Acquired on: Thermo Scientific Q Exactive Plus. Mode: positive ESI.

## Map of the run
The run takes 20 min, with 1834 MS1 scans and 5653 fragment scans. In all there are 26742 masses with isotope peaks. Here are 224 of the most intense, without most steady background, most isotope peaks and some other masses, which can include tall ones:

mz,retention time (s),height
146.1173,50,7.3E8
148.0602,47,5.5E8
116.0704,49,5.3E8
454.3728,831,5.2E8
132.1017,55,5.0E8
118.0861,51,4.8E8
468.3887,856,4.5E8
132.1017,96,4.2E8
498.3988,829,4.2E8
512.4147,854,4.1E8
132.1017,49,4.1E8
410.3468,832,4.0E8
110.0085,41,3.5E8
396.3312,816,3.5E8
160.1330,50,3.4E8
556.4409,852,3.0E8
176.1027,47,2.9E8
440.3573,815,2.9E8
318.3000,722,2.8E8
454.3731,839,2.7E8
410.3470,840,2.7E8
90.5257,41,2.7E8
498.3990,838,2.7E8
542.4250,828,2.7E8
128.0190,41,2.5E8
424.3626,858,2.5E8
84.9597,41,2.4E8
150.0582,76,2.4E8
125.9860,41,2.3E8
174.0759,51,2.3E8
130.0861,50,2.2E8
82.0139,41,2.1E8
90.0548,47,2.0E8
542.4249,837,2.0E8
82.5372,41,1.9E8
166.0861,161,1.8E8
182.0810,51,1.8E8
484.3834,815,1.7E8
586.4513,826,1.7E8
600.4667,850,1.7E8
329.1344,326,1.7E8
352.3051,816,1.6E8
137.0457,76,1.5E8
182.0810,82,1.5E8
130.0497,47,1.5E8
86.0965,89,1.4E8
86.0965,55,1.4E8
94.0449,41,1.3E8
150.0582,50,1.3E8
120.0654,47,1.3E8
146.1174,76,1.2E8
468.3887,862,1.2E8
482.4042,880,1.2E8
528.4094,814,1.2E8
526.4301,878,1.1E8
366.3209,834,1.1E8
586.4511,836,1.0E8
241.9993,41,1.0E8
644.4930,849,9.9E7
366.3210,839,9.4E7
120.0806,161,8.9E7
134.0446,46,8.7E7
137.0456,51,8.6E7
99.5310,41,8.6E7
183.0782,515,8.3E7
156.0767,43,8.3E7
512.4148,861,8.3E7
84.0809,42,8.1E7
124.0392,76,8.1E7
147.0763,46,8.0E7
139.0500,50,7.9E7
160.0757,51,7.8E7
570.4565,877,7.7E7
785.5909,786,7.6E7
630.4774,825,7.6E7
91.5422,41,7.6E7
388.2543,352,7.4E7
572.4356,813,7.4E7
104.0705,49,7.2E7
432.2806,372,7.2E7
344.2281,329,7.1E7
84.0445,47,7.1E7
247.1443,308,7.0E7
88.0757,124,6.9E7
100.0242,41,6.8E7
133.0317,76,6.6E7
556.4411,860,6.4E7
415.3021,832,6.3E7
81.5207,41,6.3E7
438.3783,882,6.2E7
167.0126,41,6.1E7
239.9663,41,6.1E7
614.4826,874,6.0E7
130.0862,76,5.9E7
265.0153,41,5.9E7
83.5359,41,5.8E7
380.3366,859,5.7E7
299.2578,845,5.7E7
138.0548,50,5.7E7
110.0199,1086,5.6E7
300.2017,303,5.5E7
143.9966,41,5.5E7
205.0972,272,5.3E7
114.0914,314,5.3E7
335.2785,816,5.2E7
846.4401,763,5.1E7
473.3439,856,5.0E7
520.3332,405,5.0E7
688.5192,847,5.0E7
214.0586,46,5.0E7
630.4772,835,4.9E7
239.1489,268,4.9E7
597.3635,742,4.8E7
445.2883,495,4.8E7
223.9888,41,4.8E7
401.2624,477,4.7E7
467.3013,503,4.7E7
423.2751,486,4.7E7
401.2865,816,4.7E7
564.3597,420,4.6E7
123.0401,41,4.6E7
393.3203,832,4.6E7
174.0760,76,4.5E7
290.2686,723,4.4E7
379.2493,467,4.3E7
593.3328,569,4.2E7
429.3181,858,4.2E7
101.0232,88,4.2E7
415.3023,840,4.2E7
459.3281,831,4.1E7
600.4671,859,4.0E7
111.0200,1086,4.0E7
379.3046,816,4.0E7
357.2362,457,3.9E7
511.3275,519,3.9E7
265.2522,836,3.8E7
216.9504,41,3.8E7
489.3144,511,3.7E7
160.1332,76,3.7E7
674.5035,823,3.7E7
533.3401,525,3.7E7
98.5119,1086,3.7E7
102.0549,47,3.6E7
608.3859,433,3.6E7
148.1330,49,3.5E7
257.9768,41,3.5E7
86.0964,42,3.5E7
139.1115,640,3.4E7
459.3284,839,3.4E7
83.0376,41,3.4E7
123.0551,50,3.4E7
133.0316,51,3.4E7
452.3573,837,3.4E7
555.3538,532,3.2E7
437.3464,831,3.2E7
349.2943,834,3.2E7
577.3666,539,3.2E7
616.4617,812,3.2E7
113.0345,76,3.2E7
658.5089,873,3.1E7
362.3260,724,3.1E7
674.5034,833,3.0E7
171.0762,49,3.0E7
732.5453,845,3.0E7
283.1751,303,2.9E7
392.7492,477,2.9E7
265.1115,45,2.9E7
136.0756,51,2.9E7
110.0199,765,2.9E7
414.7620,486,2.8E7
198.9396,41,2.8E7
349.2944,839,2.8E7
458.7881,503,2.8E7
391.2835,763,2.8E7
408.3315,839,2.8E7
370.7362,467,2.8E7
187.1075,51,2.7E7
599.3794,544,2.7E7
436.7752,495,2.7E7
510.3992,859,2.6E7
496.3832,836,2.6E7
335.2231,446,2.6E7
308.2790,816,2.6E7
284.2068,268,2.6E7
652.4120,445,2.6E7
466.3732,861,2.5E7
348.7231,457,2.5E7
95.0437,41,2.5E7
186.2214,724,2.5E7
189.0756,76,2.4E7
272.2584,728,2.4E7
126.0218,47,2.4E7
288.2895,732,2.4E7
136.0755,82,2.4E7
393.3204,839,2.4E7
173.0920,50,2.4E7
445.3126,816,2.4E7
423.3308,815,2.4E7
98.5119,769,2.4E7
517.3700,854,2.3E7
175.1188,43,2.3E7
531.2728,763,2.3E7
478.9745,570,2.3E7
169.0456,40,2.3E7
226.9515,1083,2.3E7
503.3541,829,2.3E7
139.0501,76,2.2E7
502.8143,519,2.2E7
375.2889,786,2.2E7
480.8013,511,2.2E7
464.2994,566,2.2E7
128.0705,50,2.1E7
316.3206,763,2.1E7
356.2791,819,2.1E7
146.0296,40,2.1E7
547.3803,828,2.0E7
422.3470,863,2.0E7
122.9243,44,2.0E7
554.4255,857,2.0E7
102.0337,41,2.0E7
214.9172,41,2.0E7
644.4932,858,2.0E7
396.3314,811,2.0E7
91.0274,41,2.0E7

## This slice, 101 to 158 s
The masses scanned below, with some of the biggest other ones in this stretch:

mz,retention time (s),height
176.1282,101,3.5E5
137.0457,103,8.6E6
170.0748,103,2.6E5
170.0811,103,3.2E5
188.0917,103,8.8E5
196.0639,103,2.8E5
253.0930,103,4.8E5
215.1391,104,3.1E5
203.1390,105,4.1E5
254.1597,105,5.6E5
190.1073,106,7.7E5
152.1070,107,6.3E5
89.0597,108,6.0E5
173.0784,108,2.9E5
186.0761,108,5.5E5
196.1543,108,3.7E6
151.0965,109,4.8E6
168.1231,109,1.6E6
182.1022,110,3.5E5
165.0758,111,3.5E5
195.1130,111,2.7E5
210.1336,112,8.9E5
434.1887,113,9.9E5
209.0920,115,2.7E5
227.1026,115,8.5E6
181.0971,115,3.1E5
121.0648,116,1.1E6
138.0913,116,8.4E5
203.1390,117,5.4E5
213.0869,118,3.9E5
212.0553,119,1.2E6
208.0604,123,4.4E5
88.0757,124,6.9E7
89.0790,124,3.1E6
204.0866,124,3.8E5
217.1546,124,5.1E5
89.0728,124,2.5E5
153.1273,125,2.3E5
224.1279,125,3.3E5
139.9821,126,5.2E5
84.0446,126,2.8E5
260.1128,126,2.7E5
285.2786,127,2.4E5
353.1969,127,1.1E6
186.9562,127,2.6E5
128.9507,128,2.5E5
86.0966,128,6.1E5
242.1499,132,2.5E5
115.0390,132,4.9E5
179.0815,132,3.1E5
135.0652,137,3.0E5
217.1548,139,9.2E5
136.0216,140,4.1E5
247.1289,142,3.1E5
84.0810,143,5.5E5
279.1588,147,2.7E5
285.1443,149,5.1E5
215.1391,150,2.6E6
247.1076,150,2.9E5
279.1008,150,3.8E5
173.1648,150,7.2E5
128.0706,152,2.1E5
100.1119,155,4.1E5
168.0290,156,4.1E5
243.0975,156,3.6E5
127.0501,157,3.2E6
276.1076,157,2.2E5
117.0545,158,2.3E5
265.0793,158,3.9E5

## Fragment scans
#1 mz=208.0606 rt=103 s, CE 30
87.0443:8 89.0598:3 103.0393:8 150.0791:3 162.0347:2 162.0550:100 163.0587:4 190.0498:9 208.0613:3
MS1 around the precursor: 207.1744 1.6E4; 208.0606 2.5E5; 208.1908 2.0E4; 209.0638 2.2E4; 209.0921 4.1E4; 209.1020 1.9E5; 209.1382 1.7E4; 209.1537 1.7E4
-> Ion formula C10H10NO4+; adduct and structure open. Estimated probability 0.99.
Annotated peaks: m/z 87.0443 C4H7O2+; m/z 103.0393 C4H7O3+; m/z 162.0550 C9H8NO2+ (CH2O2 lost); m/z 190.0498 C10H8NO3+ (H2O lost); m/z 208.0613 precursor

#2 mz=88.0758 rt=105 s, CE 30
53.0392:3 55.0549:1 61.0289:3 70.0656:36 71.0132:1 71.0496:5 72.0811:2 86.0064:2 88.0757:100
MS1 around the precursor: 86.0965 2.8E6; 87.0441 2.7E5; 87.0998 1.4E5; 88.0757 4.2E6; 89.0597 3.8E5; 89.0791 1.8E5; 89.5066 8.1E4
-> C4H10NO+; most likely C4H9NO as [M+H]+. No structure assigned. Estimated probability 0.94.
Chance of each structure for C4H9NO [M+H]+: 3-iminobutan-2-ol, CC(=N)C(C)O 0.13; 4-iminobutan-2-ol, CC(O)CC=N 0.08; 4-iminobutan-1-ol, N=CCCCO 0.05; something else 0.74
Annotated peaks: m/z 53.0392 C4H5+ (H2O + NH3 lost); m/z 70.0656 C4H8N+ (H2O lost); m/z 71.0496 C4H7O+ (NH3 lost); m/z 88.0757 precursor

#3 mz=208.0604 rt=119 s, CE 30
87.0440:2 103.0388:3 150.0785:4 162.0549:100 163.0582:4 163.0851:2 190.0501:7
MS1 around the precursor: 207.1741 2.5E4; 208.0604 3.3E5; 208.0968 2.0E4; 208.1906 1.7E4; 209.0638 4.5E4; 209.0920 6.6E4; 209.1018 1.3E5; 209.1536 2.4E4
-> C10H10NO4+; most likely C10H9NO4 as [M+H]+. No structure assigned. Estimated probability 0.89.
Annotated peaks: m/z 162.0549 C9H8NO2+ (CH2O2 lost); m/z 190.0501 C10H8NO3+ (H2O lost)

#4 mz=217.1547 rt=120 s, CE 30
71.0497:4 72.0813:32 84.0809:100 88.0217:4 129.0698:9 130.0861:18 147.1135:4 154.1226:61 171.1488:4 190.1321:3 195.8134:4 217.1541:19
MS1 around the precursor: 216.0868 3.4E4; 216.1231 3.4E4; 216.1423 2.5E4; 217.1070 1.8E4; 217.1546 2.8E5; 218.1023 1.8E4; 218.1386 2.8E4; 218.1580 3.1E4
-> C10H21N2O3+; most likely C10H20N2O3 as [M+H]+. No structure assigned. Estimated probability 0.93. Likely class: Carboxylic acids and derivatives.
Annotated peaks: m/z 71.0497 C4H7O+; m/z 72.0813 C4H10N+; m/z 84.0809 C5H10N+; m/z 130.0861 C6H12NO2+ (C4H9NO lost); m/z 154.1226 C9H16NO+ (CH5NO2 lost); m/z 171.1488 C9H19N2O+ (CH2O2 lost); m/z 217.1541 precursor

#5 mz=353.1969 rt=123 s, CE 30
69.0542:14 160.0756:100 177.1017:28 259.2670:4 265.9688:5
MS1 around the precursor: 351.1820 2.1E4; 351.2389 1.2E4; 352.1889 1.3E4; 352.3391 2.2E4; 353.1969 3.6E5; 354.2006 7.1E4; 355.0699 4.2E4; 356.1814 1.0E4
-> Best ion formula, uncertain: C20H25N4O2+. Estimated probability 0.50.
Annotated peaks: m/z 160.0756 C10H10NO+; m/z 177.1017 C10H13N2O+

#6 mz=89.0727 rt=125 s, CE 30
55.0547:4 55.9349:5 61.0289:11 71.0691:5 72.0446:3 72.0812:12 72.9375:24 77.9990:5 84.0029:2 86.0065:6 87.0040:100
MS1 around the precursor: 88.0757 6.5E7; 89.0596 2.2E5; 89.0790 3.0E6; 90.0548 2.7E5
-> Not annotated. The spectrum may be mixed.

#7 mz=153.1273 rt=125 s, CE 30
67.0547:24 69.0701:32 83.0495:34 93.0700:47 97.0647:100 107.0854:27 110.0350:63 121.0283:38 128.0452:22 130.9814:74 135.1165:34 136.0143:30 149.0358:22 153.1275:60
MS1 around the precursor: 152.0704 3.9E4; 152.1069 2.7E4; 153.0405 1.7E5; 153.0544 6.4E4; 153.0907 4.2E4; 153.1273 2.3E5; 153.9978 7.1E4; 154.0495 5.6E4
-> Ion formula C10H17O+; adduct and structure open. Estimated probability 1.00.
Annotated peaks: m/z 67.0547 C5H7+ (C5H10O lost); m/z 69.0701 C5H9+ (C5H8O lost); m/z 83.0495 C5H7O+ (C5H10 lost); m/z 93.0700 C7H9+ (C3H8O lost); m/z 97.0647 C6H9O+ (C4H8 lost); m/z 107.0854 C8H11+ (C2H6O lost); m/z 135.1165 C10H15+ (H2O lost); m/z 153.1275 precursor

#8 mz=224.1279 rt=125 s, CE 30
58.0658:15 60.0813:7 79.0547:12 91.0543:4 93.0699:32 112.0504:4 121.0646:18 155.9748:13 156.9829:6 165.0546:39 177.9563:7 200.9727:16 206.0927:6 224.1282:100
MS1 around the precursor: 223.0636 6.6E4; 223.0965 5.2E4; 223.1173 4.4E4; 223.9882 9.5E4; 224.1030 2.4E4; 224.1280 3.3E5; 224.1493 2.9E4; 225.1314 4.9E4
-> Ion formula C12H18NO3+; adduct and structure open. Estimated probability 1.00.
Annotated peaks: m/z 58.0658 C3H8N+; m/z 60.0813 C3H10N+; m/z 79.0547 C6H7+; m/z 91.0543 C7H7+; m/z 93.0699 C7H9+; m/z 121.0646 C8H9O+; m/z 165.0546 C9H9O3+ (C3H9N lost); m/z 224.1282 precursor

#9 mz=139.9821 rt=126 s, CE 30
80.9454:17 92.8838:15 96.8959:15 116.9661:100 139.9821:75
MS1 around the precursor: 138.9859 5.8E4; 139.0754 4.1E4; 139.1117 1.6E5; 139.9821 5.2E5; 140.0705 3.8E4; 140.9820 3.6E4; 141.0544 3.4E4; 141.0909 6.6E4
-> Reads as inorganic or metal-containing ion. Estimated probability 0.65.

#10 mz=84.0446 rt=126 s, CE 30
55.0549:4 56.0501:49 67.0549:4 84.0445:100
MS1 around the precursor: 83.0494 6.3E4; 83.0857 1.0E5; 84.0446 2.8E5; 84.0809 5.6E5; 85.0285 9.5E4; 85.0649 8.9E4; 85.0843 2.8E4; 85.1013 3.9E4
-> C4H6NO+; most likely C4H5NO as [M+H]+. No structure assigned. Estimated probability 0.80. The spectrum may be mixed.
Annotated peaks: m/z 56.0501 C3H6N+ (CO lost); m/z 84.0445 precursor

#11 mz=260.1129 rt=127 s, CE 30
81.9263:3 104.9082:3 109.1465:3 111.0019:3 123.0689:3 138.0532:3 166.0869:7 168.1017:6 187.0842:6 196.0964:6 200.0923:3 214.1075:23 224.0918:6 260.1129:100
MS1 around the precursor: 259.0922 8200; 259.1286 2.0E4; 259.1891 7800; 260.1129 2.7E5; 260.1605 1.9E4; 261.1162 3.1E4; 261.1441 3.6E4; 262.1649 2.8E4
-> Ion formula C11H18NO6+; adduct and structure open. Estimated probability 0.97. Likely class: Carboxylic acids and derivatives.
Chance of each structure for C11H17NO6 [M+H]+: COC1=C(NC(C)C(=O)O)CC(O)(CO)CC1=O 0.10; 2-[(4-carboxy-4-oxobutanoyl)amino]-4-methylpentanoic acid, CC(C)CC(NC(=O)CCC(=O)C(=O)O)C(=O)O 0.07; MSVIII-19, NC(CC1(C(=O)O)CC2OCCCC2O1)C(=O)O 0.05; something else 0.78
Annotated peaks: m/z 166.0869 C9H12NO2+ (C2H6O4 lost); m/z 168.1017 C9H14NO2+ (C2H4O4 lost); m/z 196.0964 C10H14NO3+ (CH2O2 + H2O lost); m/z 200.0923 C9H14NO4+ (C2H4O2 lost); m/z 214.1075 C10H16NO4+ (CH2O2 lost); m/z 224.0918 C11H14NO4+ (2 H2O lost); m/z 260.1129 precursor

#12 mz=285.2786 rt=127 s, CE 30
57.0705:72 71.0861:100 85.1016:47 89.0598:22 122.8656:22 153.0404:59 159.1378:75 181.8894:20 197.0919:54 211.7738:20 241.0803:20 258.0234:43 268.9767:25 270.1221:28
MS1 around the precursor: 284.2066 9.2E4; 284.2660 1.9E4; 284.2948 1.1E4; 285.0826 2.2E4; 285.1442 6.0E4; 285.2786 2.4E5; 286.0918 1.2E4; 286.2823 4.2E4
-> Ion formula C18H37O2+; adduct and structure open. Estimated probability 0.93. Likely class: Fatty Acyls.
Annotated peaks: m/z 57.0705 C4H9+; m/z 71.0861 C5H11+; m/z 85.1016 C6H13+; m/z 159.1378 C9H19O2+

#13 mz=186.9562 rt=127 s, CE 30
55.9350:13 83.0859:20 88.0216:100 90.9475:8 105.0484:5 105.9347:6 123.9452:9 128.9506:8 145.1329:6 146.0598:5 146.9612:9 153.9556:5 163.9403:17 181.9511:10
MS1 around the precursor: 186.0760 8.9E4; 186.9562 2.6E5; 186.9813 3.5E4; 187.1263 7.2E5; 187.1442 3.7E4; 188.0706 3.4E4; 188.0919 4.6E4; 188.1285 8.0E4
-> Reads as inorganic or metal-containing ion. Estimated probability 0.80. The spectrum may be mixed.

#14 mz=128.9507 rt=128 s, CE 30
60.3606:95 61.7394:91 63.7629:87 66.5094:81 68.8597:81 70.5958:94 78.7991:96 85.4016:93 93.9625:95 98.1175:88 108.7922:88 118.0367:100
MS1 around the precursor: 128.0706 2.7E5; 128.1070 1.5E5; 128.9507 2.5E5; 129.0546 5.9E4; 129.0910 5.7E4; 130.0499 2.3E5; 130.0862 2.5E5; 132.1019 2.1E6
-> Best ion formula, uncertain: C2H3Cl2O2+. Some main peaks are unassigned, so the spectrum may be mixed.

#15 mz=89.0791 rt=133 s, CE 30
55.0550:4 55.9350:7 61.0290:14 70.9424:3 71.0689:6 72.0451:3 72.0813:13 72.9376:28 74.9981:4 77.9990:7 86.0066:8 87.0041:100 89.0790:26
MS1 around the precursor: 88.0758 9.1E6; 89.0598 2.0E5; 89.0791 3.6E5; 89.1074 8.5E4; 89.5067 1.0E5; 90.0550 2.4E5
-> No annotation. The spectrum may be mixed.

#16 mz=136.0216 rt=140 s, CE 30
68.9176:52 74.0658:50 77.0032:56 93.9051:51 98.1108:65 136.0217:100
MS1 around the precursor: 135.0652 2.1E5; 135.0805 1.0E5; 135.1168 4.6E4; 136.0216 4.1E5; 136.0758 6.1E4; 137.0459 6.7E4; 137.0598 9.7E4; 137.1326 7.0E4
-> Best ion formula, uncertain: C7H6NS+. Some main peaks are unassigned, so the spectrum may be mixed.

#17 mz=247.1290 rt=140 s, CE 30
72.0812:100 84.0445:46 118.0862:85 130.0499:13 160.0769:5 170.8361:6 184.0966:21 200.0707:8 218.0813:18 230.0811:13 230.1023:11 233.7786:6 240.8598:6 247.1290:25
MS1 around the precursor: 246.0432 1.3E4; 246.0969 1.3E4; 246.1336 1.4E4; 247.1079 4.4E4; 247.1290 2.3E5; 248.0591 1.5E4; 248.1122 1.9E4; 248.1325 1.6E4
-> Tentatively gamma-glutamylvaline, CC(C)C(NC(=O)CCC(N)C(=O)O)C(=O)O (C10H18N2O5, [M+H]+). Estimated probability 0.69.
Chance of each structure for C10H18N2O5 [M+H]+: gamma-glutamylvaline, CC(C)C(NC(=O)CCC(N)C(=O)O)C(=O)O 0.69; 2-amino-5-[[(1S)-1-carboxybutyl]amino]-5-oxopentanoic acid, CCCC(NC(=O)CCC(N)C(=O)O)C(=O)O 0.04; something else 0.27
Annotated peaks: m/z 72.0812 C4H10N+; m/z 84.0445 C4H6NO+; m/z 118.0862 C5H12NO2+; m/z 130.0499 C5H8NO3+; m/z 184.0966 C9H14NO3+ (CH5NO2 lost); m/z 230.1023 C10H16NO5+ (NH3 lost); m/z 247.1290 precursor

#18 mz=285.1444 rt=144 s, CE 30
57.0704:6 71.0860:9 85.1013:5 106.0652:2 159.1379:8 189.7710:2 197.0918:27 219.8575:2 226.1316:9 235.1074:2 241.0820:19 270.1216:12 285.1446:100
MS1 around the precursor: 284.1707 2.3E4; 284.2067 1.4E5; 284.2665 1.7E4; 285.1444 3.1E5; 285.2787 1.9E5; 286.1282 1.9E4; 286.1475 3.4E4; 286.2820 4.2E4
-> [M+H]+ of C13H20N2O5: Palythene, CC=CNC1=C(OC)C(=NCC(=O)O)CC(O)(CO)C1. Estimated probability 0.93. Likely class: Carboxylic acids and derivatives.
Chance of each structure for C13H20N2O5 [M+H]+: Palythene, CC=CNC1=C(OC)C(=NCC(=O)O)CC(O)(CO)C1 0.93; something else 0.07
Annotated peaks: m/z 57.0704 C4H9+; m/z 71.0860 C5H11+; m/z 85.1013 C6H13+; m/z 106.0652 C7H8N+; m/z 159.1379 C9H19O2+; m/z 197.0918 C9H13N2O3+ (C4H8O2 lost); m/z 226.1316 C11H18N2O3+•; m/z 235.1074 C12H15N2O3+; m/z 241.0820 C10H13N2O5+ (C3H8 lost); m/z 270.1216 C12H18N2O5+•; m/z 285.1446 precursor

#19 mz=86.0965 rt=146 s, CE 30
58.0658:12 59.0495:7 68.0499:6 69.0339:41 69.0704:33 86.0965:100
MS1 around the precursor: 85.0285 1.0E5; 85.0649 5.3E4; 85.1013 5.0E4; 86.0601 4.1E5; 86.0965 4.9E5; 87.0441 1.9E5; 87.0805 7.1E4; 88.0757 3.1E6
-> Ion formula C5H12N+; adduct and structure open. May be an in-source fragment.

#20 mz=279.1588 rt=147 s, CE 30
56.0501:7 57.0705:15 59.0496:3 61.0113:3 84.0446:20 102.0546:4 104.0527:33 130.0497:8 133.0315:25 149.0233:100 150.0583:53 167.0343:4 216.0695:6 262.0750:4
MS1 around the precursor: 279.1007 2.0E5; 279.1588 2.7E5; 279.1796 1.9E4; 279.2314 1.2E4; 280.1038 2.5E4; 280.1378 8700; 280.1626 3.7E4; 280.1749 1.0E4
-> [M+H]+ of C16H22O4; probably Dibutyl phthalate, CCCCOC(=O)c1ccccc1C(=O)OCCCC or a near isomer. Some main peaks are unassigned, so the spectrum may be mixed.

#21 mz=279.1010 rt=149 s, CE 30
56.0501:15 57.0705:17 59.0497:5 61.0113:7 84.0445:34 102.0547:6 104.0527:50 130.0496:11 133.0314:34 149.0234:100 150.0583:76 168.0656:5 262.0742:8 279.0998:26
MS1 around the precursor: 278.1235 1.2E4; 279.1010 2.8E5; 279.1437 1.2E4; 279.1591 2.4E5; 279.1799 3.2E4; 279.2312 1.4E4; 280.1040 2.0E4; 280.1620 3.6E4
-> [M+H]+ of C10H18N2O5S, probably gamma-Glutamylmethionine, CSCCC(NC(=O)CCC(N)C(=O)O)C(=O)O. Estimated probability 0.81. Likely class: Carboxylic acids and derivatives. The spectrum may be mixed.
Chance of each structure for C10H18N2O5S [M+H]+: gamma-Glutamylmethionine, CSCCC(NC(=O)CCC(N)C(=O)O)C(=O)O 0.81; something else 0.19
Annotated peaks: m/z 56.0501 C3H6N+; m/z 57.0705 C4H9+; m/z 59.0497 C3H7O+; m/z 61.0113 C2H5S+; m/z 84.0445 C4H6NO+; m/z 102.0547 C4H8NO2+; m/z 104.0527 C4H10NS+; m/z 130.0496 C5H8NO3+; m/z 133.0314 C5H9O2S+; m/z 149.0234 C8H5O3+; m/z 150.0583 C5H12NO2S+; m/z 168.0656 C8H10NO3+; m/z 262.0742 C10H16NO5S+ (NH3 lost); m/z 279.0998 precursor

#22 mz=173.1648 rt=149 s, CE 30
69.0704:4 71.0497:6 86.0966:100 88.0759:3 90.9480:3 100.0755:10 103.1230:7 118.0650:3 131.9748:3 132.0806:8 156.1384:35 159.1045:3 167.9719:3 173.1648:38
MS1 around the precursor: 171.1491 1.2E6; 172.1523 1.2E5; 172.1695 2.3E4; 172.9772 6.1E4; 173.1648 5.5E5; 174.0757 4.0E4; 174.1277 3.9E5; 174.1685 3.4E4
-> C9H21N2O+; most likely C9H20N2O as [M+H]+. No structure assigned. Estimated probability 0.98. Likely class: Carboximidic acids and derivatives.
Chance of each structure for C9H20N2O [M+H]+: N-(5-aminopentyl)butanamide, CCCC(=O)NCCCCCN (in silico) 0.11; N-(5-aminopentyl)-2-methylpropanamide, CC(C)C(=O)NCCCCCN 0.05; something else 0.84
Annotated peaks: m/z 71.0497 C4H7O+; m/z 86.0966 C5H12N+ (C4H9NO lost); m/z 100.0755 C5H10NO+ (C4H11N lost); m/z 103.1230 C5H15N2+ (C4H6O lost); m/z 156.1384 C9H18NO+ (NH3 lost); m/z 173.1648 precursor

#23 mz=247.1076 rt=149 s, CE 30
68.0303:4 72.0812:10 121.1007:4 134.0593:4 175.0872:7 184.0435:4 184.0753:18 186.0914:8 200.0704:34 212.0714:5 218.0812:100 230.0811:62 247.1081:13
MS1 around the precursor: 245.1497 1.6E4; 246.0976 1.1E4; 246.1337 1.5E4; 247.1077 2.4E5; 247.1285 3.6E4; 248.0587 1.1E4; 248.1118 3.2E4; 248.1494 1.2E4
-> C13H15N2O3+; most likely C13H14N2O3 as [M+H]+. No structure assigned. Estimated probability 0.97.
Chance of each structure for C13H14N2O3 [M+H]+: CC1(C(=O)O)NCCc2c1[nH]c1ccc(O)cc21 0.41; O=C(O)CC1NCCc2c1[nH]c1ccc(O)cc21 (in silico) 0.03; something else 0.56
Annotated peaks: m/z 72.0812 C4H10N+; m/z 134.0593 C8H8NO+; m/z 175.0872 C10H11N2O+ (C3H4O2 lost); m/z 184.0753 C12H10NO+ (CH5NO2 lost); m/z 186.0914 C12H12NO+ (CH3NO2 lost); m/z 200.0704 C12H10NO2+ (CH5NO lost); m/z 212.0714 C13H10NO2+ (H2O + NH3 lost); m/z 218.0812 C12H12NO3+ (CH3N lost); m/z 230.0811 C13H12NO3+ (NH3 lost); m/z 247.1081 precursor

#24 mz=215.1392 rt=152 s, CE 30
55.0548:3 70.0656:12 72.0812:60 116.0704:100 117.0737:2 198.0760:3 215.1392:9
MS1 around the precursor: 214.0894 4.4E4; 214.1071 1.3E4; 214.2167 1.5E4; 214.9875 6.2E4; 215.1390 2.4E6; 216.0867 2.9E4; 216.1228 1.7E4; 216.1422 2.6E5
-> C10H18N2O3, seen as [M+H]+. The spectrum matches Valylproline, CC(C)C(N)C(=O)N1CCCC1C(=O)O (MSI level 2). Regioisomers cannot be ruled out by MS2.
Annotated peaks: m/z 55.0548 C4H7+; m/z 70.0656 C4H8N+ pyrrolinium (proline/pyrrolidine immonium); m/z 72.0812 C4H10N+ valine immonium; m/z 116.0704 C5H10NO2+ (C5H9NO lost); m/z 215.1392 precursor

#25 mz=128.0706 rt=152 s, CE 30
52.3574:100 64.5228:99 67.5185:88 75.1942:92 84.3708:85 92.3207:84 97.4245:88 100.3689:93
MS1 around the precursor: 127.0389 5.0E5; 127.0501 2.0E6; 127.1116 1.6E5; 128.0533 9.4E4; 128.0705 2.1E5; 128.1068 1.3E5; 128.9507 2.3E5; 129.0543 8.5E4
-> Best ion formula, uncertain: C6H10NO2+. This scan alone may not settle the call. Some main peaks are unassigned, so the spectrum may be mixed. The spectrum may be mixed.

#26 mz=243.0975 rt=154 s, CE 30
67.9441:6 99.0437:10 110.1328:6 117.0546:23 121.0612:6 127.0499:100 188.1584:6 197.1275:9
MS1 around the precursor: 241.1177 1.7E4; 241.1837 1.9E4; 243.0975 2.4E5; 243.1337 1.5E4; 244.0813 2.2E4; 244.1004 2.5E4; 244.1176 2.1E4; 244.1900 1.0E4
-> [M+H]+ of C10H14N2O5, probably Thymidine, Cc1cn(C2CC(O)C(CO)O2)c(=O)[nH]c1=O. Estimated probability 0.84. Likely class: Pyrimidine nucleosides.
Chance of each structure for C10H14N2O5 [M+H]+: Thymidine, Cc1cn(C2CC(O)C(CO)O2)c(=O)[nH]c1=O 0.84; CC=C1C(=O)NC(=O)N1C1CC(O)C(CO)O1 0.04; something else 0.12
Annotated peaks: m/z 99.0437 C5H7O2+; m/z 117.0546 C5H9O3+; m/z 121.0612 C3H9N2O3+; m/z 127.0499 C5H7N2O2+

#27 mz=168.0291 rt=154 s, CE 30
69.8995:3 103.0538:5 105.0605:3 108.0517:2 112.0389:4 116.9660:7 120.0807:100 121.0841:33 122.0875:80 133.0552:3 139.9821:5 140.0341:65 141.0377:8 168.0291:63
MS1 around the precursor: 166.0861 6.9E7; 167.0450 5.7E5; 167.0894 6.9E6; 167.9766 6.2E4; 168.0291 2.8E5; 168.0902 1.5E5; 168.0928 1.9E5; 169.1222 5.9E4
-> C7H6NO4+; most likely C7H5NO4 as [M+H]+. No structure assigned. Some main peaks are unassigned, so the spectrum may be mixed. The spectrum may be mixed.

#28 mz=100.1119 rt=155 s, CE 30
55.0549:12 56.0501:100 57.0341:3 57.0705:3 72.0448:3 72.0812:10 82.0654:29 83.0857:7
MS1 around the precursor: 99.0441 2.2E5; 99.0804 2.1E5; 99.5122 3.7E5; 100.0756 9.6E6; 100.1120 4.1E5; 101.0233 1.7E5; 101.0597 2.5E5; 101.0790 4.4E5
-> C6H14N+; most likely C6H13N as [M+H]+. No structure assigned. Estimated probability 1.00.
Chance of each structure for C6H13N [M+H]+: Cyclohexylamine, NC1CCCCC1 0.21; 4-Methylpiperidine, CC1CCNCC1 0.08; Hexamethyleneimine, C1CCCNCC1 0.03; something else 0.68
Annotated peaks: m/z 55.0549 C4H7+ (C2H7N lost); m/z 56.0501 C3H6N+ (C3H8 lost); m/z 72.0812 C4H10N+ (C2H4 lost); m/z 83.0857 C6H11+ (NH3 lost)

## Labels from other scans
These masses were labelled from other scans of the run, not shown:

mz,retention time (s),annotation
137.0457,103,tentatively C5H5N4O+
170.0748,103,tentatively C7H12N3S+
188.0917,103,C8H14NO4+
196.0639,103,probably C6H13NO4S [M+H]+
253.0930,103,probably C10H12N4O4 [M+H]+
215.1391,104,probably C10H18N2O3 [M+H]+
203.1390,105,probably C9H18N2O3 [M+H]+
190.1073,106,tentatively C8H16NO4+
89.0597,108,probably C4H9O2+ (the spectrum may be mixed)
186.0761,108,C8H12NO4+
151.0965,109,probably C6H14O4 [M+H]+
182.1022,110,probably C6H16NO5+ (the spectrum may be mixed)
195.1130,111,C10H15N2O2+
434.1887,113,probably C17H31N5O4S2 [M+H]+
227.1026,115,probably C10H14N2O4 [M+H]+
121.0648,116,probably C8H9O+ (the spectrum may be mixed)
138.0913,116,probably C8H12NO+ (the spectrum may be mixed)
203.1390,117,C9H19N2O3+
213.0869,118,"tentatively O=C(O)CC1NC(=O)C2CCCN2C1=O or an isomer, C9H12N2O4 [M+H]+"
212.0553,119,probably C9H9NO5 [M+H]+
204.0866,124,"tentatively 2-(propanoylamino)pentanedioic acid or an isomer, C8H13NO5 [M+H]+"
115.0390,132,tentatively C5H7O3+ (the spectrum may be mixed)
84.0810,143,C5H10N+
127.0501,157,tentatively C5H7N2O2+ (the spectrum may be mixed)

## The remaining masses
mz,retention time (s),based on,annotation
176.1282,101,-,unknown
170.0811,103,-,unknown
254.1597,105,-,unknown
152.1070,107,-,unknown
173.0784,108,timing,probably [M+Na]+ of the molecule that gives 151.0965 (C6H14O4)
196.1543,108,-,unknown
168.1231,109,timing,probably [M+NH4]+ of the molecule that gives 151.0965 (C6H14O4)
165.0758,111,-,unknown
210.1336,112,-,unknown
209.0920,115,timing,probably [M+H-H2O]+ of the molecule that gives 227.1026 (C10H14N2O4)
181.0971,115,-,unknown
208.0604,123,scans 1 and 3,probably C10H9NO4 [M+H]+
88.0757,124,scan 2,probably C4H9NO [M+H]+
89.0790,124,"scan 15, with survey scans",probably an isotope peak of 88.0757
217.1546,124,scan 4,probably C10H20N2O3 [M+H]+
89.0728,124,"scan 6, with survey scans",probably an isotope peak of 88.0757
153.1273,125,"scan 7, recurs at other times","C10H17O+ (perhaps background, or a peak's tail)"
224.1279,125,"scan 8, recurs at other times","C12H18NO3+ (perhaps background, or a peak's tail)"
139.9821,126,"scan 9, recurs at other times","probably an inorganic or metal-containing ion (perhaps background, or a peak's tail)"
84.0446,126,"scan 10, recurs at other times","probably C4H5NO [M+H]+ (the spectrum may be mixed) (perhaps background, or a peak's tail)"
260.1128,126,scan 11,C11H18NO6+
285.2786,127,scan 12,C18H37O2+
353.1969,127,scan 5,tentatively C20H25N4O2+
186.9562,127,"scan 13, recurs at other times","probably an inorganic or metal-containing ion (perhaps background, or a peak's tail)"
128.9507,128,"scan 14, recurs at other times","tentatively C2H3Cl2O2+ (the spectrum may be mixed) (perhaps background, or a peak's tail)"
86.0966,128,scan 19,probably C5H12N+
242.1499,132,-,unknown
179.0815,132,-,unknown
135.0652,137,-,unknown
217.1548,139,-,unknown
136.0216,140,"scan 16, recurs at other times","tentatively C7H6NS+ (the spectrum may be mixed) (perhaps background, or a peak's tail)"
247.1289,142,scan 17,"tentatively gamma-glutamylvaline, C10H18N2O5 [M+H]+"
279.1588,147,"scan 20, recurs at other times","likely Dibutyl phthalate or an isomer, C16H22O4 [M+H]+ (the spectrum may be mixed), usually a lab contaminant (perhaps background, or a peak's tail)"
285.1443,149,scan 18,"Palythene, C13H20N2O5 [M+H]+"
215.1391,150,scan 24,"putatively Valylproline, C10H18N2O3 [M+H]+"
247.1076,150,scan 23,probably C13H14N2O3 [M+H]+
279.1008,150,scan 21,"likely gamma-Glutamylmethionine, C10H18N2O5S [M+H]+ (the spectrum may be mixed)"
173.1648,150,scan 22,probably C9H20N2O [M+H]+
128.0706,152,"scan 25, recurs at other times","tentatively C6H10NO2+ (the spectrum may be mixed) (perhaps background, or a peak's tail)"
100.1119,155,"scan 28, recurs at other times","probably C6H13N [M+H]+ (perhaps background, or a peak's tail)"
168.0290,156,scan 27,probably C7H5NO4 [M+H]+ (the spectrum may be mixed)
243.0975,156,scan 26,"likely Thymidine, C10H14N2O5 [M+H]+"
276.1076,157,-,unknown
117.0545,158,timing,probably an in-source fragment of the molecule that gives 243.0975 (likely Thymidine)
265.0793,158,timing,probably [M+Na]+ of the molecule that gives 243.0975 (likely Thymidine)

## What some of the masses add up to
- At 109 s, 3 masses probably come from one molecule, C6H14O4: 151.0965 [M+H]+, 173.0784 [M+Na]+ and 168.1231 [M+NH4]+.
- At 115 s, 2 masses probably come from one molecule, C10H14N2O4: 227.1026 [M+H]+ and 209.0920 [M+H-H2O]+.
- At 156 s, 3 masses probably come from one molecule, likely Thymidine (C10H14N2O5): 243.0975 [M+H]+, 265.0793 [M+Na]+ and 117.0545 fragment.